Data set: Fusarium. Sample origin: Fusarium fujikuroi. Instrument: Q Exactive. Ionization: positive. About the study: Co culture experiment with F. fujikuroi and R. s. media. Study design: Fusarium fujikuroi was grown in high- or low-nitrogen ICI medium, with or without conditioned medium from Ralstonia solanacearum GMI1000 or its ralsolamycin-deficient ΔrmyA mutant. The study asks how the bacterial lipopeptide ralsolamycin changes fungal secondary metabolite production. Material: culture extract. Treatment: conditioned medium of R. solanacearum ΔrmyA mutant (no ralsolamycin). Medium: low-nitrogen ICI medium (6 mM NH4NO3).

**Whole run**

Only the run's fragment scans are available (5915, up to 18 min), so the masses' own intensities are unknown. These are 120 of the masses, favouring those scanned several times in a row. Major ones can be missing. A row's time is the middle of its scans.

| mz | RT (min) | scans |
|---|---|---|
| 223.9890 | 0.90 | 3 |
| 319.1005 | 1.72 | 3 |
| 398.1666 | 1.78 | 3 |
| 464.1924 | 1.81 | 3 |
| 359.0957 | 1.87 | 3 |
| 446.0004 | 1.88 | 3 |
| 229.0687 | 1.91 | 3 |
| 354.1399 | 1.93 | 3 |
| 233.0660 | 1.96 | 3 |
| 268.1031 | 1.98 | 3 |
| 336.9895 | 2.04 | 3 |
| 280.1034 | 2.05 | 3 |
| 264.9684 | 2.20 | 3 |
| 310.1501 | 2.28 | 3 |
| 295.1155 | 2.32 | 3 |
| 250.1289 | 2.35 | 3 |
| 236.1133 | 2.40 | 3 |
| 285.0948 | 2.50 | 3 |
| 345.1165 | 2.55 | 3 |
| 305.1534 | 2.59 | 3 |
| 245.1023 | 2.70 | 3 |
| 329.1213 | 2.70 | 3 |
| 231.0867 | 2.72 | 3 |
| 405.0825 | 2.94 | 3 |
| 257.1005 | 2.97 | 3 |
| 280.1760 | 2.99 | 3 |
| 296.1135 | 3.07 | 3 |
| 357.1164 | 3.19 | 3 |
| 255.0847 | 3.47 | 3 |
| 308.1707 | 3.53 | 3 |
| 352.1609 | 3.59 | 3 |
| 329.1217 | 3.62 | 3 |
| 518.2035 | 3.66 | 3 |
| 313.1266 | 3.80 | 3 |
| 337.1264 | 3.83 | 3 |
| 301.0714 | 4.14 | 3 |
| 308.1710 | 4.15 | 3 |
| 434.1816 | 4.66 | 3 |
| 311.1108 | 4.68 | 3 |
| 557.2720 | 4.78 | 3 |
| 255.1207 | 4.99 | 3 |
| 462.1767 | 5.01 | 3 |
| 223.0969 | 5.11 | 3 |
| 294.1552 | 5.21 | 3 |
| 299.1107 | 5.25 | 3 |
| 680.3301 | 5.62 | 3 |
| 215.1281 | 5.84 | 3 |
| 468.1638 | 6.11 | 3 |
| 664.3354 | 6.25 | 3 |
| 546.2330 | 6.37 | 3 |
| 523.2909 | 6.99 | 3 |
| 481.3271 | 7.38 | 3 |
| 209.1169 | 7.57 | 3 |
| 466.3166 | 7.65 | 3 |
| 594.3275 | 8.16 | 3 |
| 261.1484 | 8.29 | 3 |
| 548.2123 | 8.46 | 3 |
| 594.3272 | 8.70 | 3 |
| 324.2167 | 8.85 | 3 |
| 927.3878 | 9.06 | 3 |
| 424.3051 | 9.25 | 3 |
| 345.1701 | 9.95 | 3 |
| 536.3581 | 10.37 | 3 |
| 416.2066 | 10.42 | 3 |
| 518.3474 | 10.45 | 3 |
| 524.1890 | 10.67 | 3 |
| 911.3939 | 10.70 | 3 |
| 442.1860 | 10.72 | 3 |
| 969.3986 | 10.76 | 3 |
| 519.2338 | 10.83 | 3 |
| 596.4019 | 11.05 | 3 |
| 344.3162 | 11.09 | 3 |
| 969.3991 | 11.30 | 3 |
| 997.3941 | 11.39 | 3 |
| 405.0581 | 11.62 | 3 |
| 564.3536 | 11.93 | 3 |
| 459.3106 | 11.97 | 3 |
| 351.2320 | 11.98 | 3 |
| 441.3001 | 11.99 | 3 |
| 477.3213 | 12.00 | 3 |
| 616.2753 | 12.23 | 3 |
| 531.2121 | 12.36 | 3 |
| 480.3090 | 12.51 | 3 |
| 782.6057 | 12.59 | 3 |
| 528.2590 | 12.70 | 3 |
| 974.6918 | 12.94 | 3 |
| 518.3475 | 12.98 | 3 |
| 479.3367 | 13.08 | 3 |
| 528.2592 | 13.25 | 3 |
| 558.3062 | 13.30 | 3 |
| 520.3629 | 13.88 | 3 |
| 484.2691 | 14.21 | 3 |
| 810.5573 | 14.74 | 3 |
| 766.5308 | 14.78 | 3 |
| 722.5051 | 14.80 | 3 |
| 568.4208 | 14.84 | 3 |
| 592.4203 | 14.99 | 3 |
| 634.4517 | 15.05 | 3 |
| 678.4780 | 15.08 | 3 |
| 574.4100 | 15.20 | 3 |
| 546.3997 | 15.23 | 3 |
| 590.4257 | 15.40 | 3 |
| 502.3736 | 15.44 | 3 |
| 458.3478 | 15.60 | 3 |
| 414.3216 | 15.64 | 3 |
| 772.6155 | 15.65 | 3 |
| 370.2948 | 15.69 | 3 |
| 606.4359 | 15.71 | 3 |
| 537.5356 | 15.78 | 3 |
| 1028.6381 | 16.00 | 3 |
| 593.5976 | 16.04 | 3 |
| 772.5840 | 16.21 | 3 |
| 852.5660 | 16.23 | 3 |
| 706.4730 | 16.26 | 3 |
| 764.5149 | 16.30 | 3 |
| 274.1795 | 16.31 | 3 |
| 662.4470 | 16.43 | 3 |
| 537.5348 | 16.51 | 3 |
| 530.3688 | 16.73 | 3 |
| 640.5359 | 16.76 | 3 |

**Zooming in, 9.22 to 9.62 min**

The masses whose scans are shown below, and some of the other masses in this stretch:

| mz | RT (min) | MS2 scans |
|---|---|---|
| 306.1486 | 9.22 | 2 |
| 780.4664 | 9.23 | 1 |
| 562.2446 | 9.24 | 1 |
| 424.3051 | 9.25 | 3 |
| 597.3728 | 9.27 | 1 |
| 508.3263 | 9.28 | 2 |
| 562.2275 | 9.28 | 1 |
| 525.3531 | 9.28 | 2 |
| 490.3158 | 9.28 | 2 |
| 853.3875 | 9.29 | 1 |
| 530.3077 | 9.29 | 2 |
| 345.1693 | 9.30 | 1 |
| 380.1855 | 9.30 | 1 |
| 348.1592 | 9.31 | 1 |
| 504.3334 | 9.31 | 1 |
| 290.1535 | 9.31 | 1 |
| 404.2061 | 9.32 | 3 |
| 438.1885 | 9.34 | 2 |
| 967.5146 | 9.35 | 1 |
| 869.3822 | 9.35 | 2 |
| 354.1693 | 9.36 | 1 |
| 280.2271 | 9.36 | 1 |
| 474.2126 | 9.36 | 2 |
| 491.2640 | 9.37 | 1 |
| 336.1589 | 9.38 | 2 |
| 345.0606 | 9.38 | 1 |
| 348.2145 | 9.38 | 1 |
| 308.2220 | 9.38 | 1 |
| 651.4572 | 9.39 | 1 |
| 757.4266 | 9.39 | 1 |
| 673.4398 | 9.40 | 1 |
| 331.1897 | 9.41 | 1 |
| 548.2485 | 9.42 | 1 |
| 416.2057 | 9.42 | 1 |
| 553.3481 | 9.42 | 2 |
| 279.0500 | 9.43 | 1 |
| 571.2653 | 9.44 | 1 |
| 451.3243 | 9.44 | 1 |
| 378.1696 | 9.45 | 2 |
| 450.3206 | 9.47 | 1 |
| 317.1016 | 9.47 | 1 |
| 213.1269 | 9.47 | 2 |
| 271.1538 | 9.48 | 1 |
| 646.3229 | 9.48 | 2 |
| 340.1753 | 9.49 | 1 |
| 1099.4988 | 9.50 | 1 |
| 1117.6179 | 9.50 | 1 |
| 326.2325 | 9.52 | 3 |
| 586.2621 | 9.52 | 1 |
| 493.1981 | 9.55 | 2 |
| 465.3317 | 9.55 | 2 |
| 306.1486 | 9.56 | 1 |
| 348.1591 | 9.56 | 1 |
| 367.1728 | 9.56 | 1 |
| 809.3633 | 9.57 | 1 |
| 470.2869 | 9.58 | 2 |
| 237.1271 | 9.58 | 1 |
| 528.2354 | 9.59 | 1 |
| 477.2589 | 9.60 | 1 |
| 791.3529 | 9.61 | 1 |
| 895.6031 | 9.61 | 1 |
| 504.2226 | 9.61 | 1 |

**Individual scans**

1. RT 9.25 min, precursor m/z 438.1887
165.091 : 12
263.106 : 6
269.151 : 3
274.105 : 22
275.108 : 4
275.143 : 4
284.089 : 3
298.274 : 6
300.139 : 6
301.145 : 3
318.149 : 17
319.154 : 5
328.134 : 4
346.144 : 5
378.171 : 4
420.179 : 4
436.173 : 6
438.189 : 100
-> Likely formula C23H29NO6 ([M+Na]+, ion C23H29NNaO6+). Confidence 0.84.
Possible structures for C23H29NO6 [M+Na]+ (probability): CC=C(C=C(C)C=C(C)C=CC=C(C)C(=O)C1C(=O)NC2(O)CCOC12)C(=O)OC, p=13%; none of these, p=87%
Assigned peaks: 165.091 C10H13O2+; 274.105 C13H17NNaO4+; 275.143 C20H19O+; 284.089 C14H15NNaO4+; 300.139 C21H18NO+; 301.145 C18H21O4+; 318.149 C21H20NO2+; 328.134 C22H18NO2+; 378.171 C23H24NO4+; 420.179 C23H27NNaO5+; 438.189 C23H29NNaO6+ precursor

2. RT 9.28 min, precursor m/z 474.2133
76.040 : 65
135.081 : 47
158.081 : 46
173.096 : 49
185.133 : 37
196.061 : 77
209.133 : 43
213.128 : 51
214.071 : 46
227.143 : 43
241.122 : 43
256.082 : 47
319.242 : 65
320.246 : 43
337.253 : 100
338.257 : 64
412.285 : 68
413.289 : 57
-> Likely formula C25H31NO8 ([M+H]+, ion C25H32NO8+). This scan alone may not settle the call. Confidence 0.70.
Assigned peaks: 76.040 C2H6NO2+; 135.081 C9H11O+; 158.081 C7H12NO3+; 173.096 C12H13O+; 185.133 C14H17+; 196.061 C9H10NO4+; 209.133 C16H17+; 213.128 C15H17O+; 214.071 C9H12NO5+; 227.143 C16H19O+; 241.122 C16H17O2+; 256.082 C11H14NO6+

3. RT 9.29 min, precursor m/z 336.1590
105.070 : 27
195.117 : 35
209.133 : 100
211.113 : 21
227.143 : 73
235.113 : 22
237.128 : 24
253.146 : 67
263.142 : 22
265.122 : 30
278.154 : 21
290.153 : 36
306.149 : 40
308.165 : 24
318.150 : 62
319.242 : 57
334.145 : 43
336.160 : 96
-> Ion formula probably C21H22NO3+. May be an in-source fragment. Confidence 0.79.
Assigned peaks: 105.070 C8H9+; 195.117 C15H15+; 209.133 C16H17+; 211.113 C15H15O+; 235.113 C17H15O+; 237.128 C17H17O+; 278.154 C19H20NO+; 306.149 C20H20NO2+; 308.165 C20H22NO2+; 318.150 C21H20NO2+; 336.160 C21H22NO3+ precursor

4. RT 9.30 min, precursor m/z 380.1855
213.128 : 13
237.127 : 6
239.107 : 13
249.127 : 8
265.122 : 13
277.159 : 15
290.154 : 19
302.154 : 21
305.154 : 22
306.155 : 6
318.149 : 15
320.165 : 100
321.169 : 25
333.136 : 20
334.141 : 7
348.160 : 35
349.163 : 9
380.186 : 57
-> Ion formula probably C23H26NO4+. Confidence 0.82.
Assigned peaks: 213.128 C15H17O+; 237.127 C17H17O+; 239.107 C16H15O2+; 249.127 C18H17O+; 265.122 C18H17O2+; 277.159 C20H21O+; 290.154 C20H20NO+; 302.154 C21H20NO+; 305.154 C21H21O2+; 318.149 C21H20NO2+; 320.165 C21H22NO2+; 333.136 C21H19NO3+•; 348.160 C22H22NO3+; 380.186 C23H26NO4+ precursor

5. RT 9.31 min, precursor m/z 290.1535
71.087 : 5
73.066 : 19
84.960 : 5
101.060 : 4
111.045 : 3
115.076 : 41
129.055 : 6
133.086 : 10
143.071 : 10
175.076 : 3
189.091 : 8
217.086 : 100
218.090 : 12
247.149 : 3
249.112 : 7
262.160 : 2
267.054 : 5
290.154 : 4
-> Ion formula probably C20H20NO+. May be an in-source fragment. Some main peaks are unassigned, so the spectrum may be mixed.

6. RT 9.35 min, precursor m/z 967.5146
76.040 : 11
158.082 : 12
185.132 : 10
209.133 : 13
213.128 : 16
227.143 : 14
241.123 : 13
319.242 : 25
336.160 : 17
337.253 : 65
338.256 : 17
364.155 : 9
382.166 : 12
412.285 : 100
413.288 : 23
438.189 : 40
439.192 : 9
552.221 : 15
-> By mass alone: 158.082 C7H12NO3+, 76.040 C2H6NO2+. No formula scored well. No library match.

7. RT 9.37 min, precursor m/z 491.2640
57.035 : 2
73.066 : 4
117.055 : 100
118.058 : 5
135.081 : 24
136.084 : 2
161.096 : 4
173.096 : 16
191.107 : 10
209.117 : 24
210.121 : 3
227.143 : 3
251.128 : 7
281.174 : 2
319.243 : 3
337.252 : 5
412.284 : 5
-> Likely formula C27H38O8 ([M+H]+, ion C27H39O8+). Confidence 0.99.
Assigned peaks: 73.066 C4H9O+; 117.055 C5H9O3+; 135.081 C9H11O+; 161.096 C11H13O+; 173.096 C12H13O+; 191.107 C12H15O2+; 209.117 C12H17O3+; 251.128 C14H19O4+; 337.252 C24H33O+

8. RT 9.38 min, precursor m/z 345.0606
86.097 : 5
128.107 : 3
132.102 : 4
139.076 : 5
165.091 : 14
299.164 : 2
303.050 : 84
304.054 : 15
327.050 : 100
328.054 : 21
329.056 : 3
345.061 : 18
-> Likely formula C17H12O8 ([M+H]+, ion C17H13O8+). Confidence 0.97.
Assigned peaks: 303.050 C15H11O7+; 327.050 C17H11O7+; 345.061 C17H13O8+ precursor

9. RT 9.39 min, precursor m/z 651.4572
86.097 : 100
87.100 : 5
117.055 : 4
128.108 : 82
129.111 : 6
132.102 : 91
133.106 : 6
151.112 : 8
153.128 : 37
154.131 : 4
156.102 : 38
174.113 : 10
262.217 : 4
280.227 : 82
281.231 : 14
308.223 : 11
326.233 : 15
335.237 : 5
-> Composition C36H63N2O8+; not identified further. Confidence 0.97.
Possible structures for C18H31NO4 [2M+H]+ (probability): N-<9,10-dihydrojasmonoyl>-(S)-isoleucine, CCCCCC1C(=O)CCC1CC(=O)NC(C(=O)O)C(C)CC, p=26%; none of these, p=74%
Assigned peaks: 86.097 C5H12N+; 117.055 C5H9O3+; 128.108 C7H14NO+; 132.102 C6H14NO2+; 151.112 C10H15O+; 153.128 C10H17O+; 156.102 C8H14NO2+; 174.113 C8H16NO3+; 262.217 C17H28NO+; 280.227 C17H30NO2+; 308.223 C18H30NO3+; 326.233 C18H32NO4+

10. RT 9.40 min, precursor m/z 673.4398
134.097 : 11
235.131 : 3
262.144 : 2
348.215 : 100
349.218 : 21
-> Composition C36H62N2NaO8+; not identified further. Another ion of the same compound would help confirm this. Confidence 0.95.
Assigned peaks: 134.097 C9H12N+; 348.215 C18H31NNaO4+

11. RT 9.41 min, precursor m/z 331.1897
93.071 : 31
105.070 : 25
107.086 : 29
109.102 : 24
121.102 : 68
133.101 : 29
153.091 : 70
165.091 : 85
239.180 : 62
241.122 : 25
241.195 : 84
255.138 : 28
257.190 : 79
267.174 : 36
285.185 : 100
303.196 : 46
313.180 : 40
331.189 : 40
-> Formula only (level 4): ion C20H27O4+; adduct uncertain.
Assigned peaks: 93.071 C7H9+; 105.070 C8H9+; 107.086 C8H11+; 109.102 C8H13+; 121.102 C9H13+; 133.101 C10H13+; 153.091 C9H13O2+; 165.091 C10H13O2+; 239.180 C18H23+; 241.122 C16H17O2+; 241.195 C18H25+; 257.190 C18H25O+; 267.174 C19H23O+; 285.185 C19H25O2+; 303.196 C19H27O3+; 313.180 C20H25O3+; 331.189 C20H27O4+ precursor

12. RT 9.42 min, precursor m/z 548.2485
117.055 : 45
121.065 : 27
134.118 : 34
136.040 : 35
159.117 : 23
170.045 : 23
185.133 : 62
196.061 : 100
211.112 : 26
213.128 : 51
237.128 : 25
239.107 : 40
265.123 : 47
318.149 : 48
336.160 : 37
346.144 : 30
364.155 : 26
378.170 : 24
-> Likely formula C28H37NO10 ([M+H]+, ion C28H38NO10+). Confidence 0.92.
Assigned peaks: 117.055 C5H9O3+; 121.065 C8H9O+; 134.118 C6H16NO2+; 136.040 C7H6NO2+; 159.117 C12H15+; 170.045 C7H8NO4+; 185.133 C14H17+; 196.061 C9H10NO4+; 211.112 C15H15O+; 213.128 C15H17O+; 237.128 C17H17O+; 239.107 C16H15O2+; 265.123 C18H17O2+; 336.160 C21H22NO3+; 364.155 C19H24O7+•; 378.170 C20H26O7+•

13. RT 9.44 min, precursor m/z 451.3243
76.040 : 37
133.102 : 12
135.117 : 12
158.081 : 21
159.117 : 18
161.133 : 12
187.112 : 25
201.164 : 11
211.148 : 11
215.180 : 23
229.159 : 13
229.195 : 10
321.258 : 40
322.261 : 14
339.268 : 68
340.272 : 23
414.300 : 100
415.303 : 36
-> Likely Glycoursodeoxycholic acid, CC(CCC(=O)NCC(=O)O)C1CCC2C3C(O)CC4CC(O)CCC4(C)C3CCC12C (C26H43NO5, [M+H]+). What was isolated is the M+1 isotope of that ion. Confidence 0.78.

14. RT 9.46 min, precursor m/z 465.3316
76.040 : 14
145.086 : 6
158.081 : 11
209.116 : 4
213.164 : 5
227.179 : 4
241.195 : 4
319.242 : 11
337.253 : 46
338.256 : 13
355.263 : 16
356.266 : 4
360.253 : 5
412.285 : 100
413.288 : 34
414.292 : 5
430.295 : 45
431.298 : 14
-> Likely formula C26H41NO5 ([M+NH4]+, ion C26H45N2O5+). Confidence 0.98.
Possible structures for C26H41NO5 [M+NH4]+ (probability): CC(CCC(=O)NCC(=O)O)C1CCC2C3CCC4CC(=O)CCC4(C)C3CC(O)C12C (in silico), p=12%; none of these, p=88%
Assigned peaks: 76.040 C2H6NO2+; 145.086 C7H13O3+; 158.081 C7H12NO3+; 213.164 C16H21+; 241.195 C18H25+; 319.242 C24H31+; 337.253 C24H33O+; 355.263 C24H35O2+; 360.253 C22H34NO3+; 412.285 C26H38NO3+; 430.295 C26H40NO4+

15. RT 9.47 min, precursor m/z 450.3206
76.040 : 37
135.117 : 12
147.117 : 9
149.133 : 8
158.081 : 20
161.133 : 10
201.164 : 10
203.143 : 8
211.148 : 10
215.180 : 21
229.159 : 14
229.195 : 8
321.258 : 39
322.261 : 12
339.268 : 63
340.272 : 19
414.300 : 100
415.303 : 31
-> Composition C26H44NO5+; not identified further. Confidence 1.00. Class: Steroids and steroid derivatives. May be an in-source fragment.
Assigned peaks: 76.040 C2H6NO2+; 135.117 C10H15+; 147.117 C11H15+; 149.133 C11H17+; 158.081 C7H12NO3+; 161.133 C12H17+; 201.164 C15H21+; 203.143 C14H19O+; 211.148 C16H19+; 215.180 C16H23+; 229.159 C16H21O+; 321.258 C24H33+; 339.268 C24H35O+; 414.300 C26H40NO3+

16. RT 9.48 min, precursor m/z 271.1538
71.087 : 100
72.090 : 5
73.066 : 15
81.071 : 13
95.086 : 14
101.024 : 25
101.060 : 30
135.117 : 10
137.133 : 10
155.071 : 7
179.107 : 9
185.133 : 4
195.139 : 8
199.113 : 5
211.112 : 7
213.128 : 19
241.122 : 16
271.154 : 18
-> Ion formula probably C14H23O5+. Confidence 0.88.
Assigned peaks: 71.087 C5H11+; 73.066 C4H9O+; 81.071 C6H9+; 95.086 C7H11+; 101.024 C4H5O3+; 101.060 C5H9O2+; 135.117 C10H15+; 137.133 C10H17+; 155.071 C8H11O3+; 179.107 C11H15O2+; 195.139 C12H19O2+; 199.113 C14H15O+; 271.154 C14H23O5+ precursor

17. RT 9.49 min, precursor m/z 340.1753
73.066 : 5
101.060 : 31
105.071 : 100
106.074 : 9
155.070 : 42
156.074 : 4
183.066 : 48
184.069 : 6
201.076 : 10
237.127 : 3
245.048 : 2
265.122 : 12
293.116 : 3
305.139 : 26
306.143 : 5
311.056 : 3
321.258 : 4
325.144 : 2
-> Likely formula C17H22O6 ([M+NH4]+, ion C17H26NO6+). Confidence 0.95.
Assigned peaks: 73.066 C4H9O+; 101.060 C5H9O2+; 105.071 C8H9+; 155.070 C8H11O3+; 183.066 C9H11O4+; 201.076 C9H13O5+; 305.139 C17H21O5+

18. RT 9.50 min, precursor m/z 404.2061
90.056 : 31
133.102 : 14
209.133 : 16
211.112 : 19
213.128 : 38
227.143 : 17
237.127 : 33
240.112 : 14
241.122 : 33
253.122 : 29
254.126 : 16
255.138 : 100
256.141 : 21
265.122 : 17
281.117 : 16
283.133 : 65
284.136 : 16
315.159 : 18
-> Likely formula C22H29NO6 ([M+H]+, ion C22H30NO6+). Confidence 0.85.
Assigned peaks: 90.056 C3H8NO2+; 133.102 C10H13+; 209.133 C16H17+; 211.112 C15H15O+; 213.128 C15H17O+; 227.143 C16H19O+; 237.127 C17H17O+; 241.122 C16H17O2+; 253.122 C17H17O2+; 255.138 C17H19O2+; 283.133 C18H19O3+; 315.159 C19H23O4+

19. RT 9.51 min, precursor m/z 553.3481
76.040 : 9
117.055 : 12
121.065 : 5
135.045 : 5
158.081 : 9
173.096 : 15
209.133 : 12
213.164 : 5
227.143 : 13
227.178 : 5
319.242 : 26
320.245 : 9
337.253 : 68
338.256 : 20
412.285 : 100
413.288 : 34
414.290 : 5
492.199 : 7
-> Ion formula probably C29H49N2O8+. Confidence 0.56.
Assigned peaks: 76.040 C2H6NO2+; 117.055 C5H9O3+; 121.065 C8H9O+; 135.045 C8H7O2+; 158.081 C7H12NO3+; 173.096 C12H13O+; 209.133 C16H17+; 213.164 C16H21+; 227.143 C16H19O+; 412.285 C26H38NO3+

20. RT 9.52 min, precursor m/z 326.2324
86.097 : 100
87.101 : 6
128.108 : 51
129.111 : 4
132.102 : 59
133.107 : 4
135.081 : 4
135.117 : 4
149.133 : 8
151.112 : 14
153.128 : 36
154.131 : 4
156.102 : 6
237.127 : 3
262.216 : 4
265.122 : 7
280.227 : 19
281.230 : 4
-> [M+H]+ of C18H31NO4; probably N-<9,10-dihydrojasmonoyl>-(S)-isoleucine, CCCCCC1C(=O)CCC1CC(=O)NC(C(=O)O)C(C)CC or a near isomer. Confidence 0.71.
Assigned peaks: 86.097 C5H12N+; 128.108 C7H14NO+; 132.102 C6H14NO2+; 135.117 C10H15+; 149.133 C11H17+; 151.112 C10H15O+; 153.128 C10H17O+; 156.102 C8H14NO2+; 280.227 C17H30NO2+

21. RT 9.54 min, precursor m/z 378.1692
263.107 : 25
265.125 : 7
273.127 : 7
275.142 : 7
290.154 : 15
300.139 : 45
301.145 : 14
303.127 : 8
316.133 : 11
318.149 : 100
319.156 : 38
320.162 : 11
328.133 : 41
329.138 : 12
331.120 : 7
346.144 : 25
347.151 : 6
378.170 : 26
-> Ion formula probably C23H24NO4+. Confidence 0.59.
Assigned peaks: 263.107 C18H15O2+; 290.154 C20H20NO+; 300.139 C21H18NO+; 301.145 C18H21O4+; 316.133 C21H18NO2+; 318.149 C21H20NO2+; 328.133 C22H18NO2+; 346.144 C22H20NO3+; 378.170 C23H24NO4+ precursor

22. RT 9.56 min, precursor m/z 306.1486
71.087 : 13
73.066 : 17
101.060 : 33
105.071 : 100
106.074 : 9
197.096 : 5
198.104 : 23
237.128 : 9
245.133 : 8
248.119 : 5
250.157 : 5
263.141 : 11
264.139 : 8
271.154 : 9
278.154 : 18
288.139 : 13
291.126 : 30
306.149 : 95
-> Ion formula probably C20H20NO2+. Confidence 0.51.
Assigned peaks: 71.087 C5H11+; 73.066 C4H9O+; 101.060 C5H9O2+; 105.071 C8H9+; 197.096 C14H13O+; 198.104 C14H14O+•; 237.128 C17H17O+; 245.133 C19H17+; 264.139 C18H18NO+; 278.154 C19H20NO+; 288.139 C20H18NO+; 291.126 C19H17NO2+•; 306.149 C20H20NO2+ precursor

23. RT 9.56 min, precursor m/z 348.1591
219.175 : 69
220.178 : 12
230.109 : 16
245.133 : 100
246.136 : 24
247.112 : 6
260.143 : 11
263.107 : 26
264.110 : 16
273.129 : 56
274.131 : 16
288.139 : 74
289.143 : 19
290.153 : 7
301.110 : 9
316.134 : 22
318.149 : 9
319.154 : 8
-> Losses from the precursor: CH4O to 316.134, C2H4O2 to 288.139, C2H5NO2 to 273.129. No formula scored well. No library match.

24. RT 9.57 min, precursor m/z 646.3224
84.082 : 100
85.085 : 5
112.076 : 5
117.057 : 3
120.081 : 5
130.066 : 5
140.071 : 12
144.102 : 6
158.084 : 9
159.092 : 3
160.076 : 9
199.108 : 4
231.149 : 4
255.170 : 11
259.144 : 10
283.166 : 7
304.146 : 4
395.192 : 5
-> Likely formula C35H43N5O7 ([M+H]+, ion C35H44N5O7+). Confidence 0.86.
Possible structures for C35H43N5O7 [M+H]+ (probability): apicidin F, COn1cc(CC2N=C(O)C(CCCCCC(=O)O)N=C(O)C3CCCCN3C(=O)C(Cc3ccccc3)N=C2O)c2ccccc21, p=14%; none of these, p=86%
Assigned peaks: 84.082 C5H10N+; 112.076 C6H10NO+; 120.081 C8H10N+; 130.066 C9H8N+; 140.071 C7H10NO2+; 144.102 C7H14NO2+; 160.076 C10H10NO+; 199.108 C9H15N2O3+; 259.144 C15H19N2O2+; 283.166 C14H23N2O4+; 304.146 C19H18N3O+

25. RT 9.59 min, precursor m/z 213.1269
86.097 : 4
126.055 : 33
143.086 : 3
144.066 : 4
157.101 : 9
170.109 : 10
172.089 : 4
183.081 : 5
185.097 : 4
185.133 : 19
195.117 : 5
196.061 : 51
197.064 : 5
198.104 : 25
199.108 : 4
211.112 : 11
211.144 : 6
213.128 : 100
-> Ion formula probably C15H17O+.

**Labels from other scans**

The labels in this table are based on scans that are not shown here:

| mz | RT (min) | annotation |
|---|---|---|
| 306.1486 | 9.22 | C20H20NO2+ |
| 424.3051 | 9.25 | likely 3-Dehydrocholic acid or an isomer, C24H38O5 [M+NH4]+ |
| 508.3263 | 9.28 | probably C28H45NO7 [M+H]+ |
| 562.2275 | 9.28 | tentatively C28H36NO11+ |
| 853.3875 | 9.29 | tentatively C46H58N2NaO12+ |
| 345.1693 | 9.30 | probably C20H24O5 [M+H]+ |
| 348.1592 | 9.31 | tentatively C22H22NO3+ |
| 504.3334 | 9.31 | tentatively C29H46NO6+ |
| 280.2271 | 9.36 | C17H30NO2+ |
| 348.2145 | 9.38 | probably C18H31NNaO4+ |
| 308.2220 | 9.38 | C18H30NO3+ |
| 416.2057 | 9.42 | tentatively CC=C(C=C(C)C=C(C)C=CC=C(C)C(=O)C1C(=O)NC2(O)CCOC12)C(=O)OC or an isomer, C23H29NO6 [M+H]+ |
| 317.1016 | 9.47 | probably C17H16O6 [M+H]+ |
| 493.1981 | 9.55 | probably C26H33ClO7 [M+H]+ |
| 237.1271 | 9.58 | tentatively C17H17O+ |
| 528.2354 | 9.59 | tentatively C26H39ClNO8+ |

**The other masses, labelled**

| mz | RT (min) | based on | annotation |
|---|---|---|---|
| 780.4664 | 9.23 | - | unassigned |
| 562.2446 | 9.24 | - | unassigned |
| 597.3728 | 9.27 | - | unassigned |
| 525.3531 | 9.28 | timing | probably [M+NH4]+ of the molecule that gives 508.3263 (C28H45NO7) |
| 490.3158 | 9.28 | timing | probably [M+H-H2O]+ of the molecule that gives 508.3263 (C28H45NO7) |
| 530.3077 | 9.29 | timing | probably [M+Na]+ of the molecule that gives 508.3263 (C28H45NO7) |
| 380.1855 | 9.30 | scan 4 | tentatively C23H26NO4+ |
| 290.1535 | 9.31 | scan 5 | tentatively C20H20NO+ (the spectrum may be mixed) |
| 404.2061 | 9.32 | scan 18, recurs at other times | probably C22H29NO6 [M+H]+ (perhaps background, or a peak's tail) |
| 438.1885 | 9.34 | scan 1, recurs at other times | probably C23H29NO6 [M+Na]+ (perhaps background, or a peak's tail) |
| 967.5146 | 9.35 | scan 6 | unassigned |
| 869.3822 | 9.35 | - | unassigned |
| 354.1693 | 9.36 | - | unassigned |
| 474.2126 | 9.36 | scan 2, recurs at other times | probably C25H31NO8 [M+H]+ (perhaps background, or a peak's tail) |
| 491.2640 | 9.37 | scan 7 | probably C27H38O8 [M+H]+ |
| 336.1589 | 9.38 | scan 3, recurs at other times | tentatively C21H22NO3+ (perhaps background, or a peak's tail) |
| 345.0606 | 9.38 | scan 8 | probably C17H12O8 [M+H]+ |
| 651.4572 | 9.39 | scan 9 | C36H63N2O8+ |
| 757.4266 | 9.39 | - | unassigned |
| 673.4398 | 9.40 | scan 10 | probably C36H62N2NaO8+ |
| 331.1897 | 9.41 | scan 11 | C20H27O4+ |
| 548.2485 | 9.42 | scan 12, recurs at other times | probably C28H37NO10 [M+H]+ (perhaps background, or a peak's tail) |
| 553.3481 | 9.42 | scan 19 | tentatively C29H49N2O8+ |
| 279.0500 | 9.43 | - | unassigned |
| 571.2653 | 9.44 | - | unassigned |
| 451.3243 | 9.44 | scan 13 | perhaps an isotope peak of C26H44NO5+ |
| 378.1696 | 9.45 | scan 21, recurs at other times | tentatively C23H24NO4+ (perhaps background, or a peak's tail) |
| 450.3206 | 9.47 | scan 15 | C26H44NO5+ |
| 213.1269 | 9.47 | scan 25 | tentatively C15H17O+ |
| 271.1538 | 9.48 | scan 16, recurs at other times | tentatively C14H23O5+ (perhaps background, or a peak's tail) |
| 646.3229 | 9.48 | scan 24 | probably C35H43N5O7 [M+H]+ |
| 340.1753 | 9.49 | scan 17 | probably C17H22O6 [M+NH4]+ |
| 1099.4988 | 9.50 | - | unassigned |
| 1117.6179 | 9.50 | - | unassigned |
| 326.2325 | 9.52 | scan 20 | likely N-<9,10-dihydrojasmonoyl>-(S)-isoleucine or an isomer, C18H31NO4 [M+H]+ |
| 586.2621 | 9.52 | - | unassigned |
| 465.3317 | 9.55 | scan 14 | probably C26H41NO5 [M+NH4]+ |
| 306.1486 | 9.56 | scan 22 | tentatively C20H20NO2+ |
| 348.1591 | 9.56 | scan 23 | unassigned |
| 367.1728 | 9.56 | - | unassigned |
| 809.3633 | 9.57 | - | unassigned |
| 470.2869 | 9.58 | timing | probably [M+Na]+ of the molecule that gives 465.3317 (C26H41NO5) |
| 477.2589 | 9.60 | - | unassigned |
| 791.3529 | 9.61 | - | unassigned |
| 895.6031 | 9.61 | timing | probably [2M+H]+ of the molecule that gives 465.3317 (C26H41NO5) |
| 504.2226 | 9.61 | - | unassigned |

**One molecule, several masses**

- At 9.28 min, 4 masses probably come from one molecule, C28H45NO7: 508.3263 [M+H]+, 530.3077 [M+Na]+, 525.3531 [M+NH4]+ and 490.3158 [M+H-H2O]+.
- At 9.55 min, 3 masses probably come from one molecule, C26H41NO5: 465.3317 [M+NH4]+, 470.2869 [M+Na]+ and 895.6031 [2M+H]+.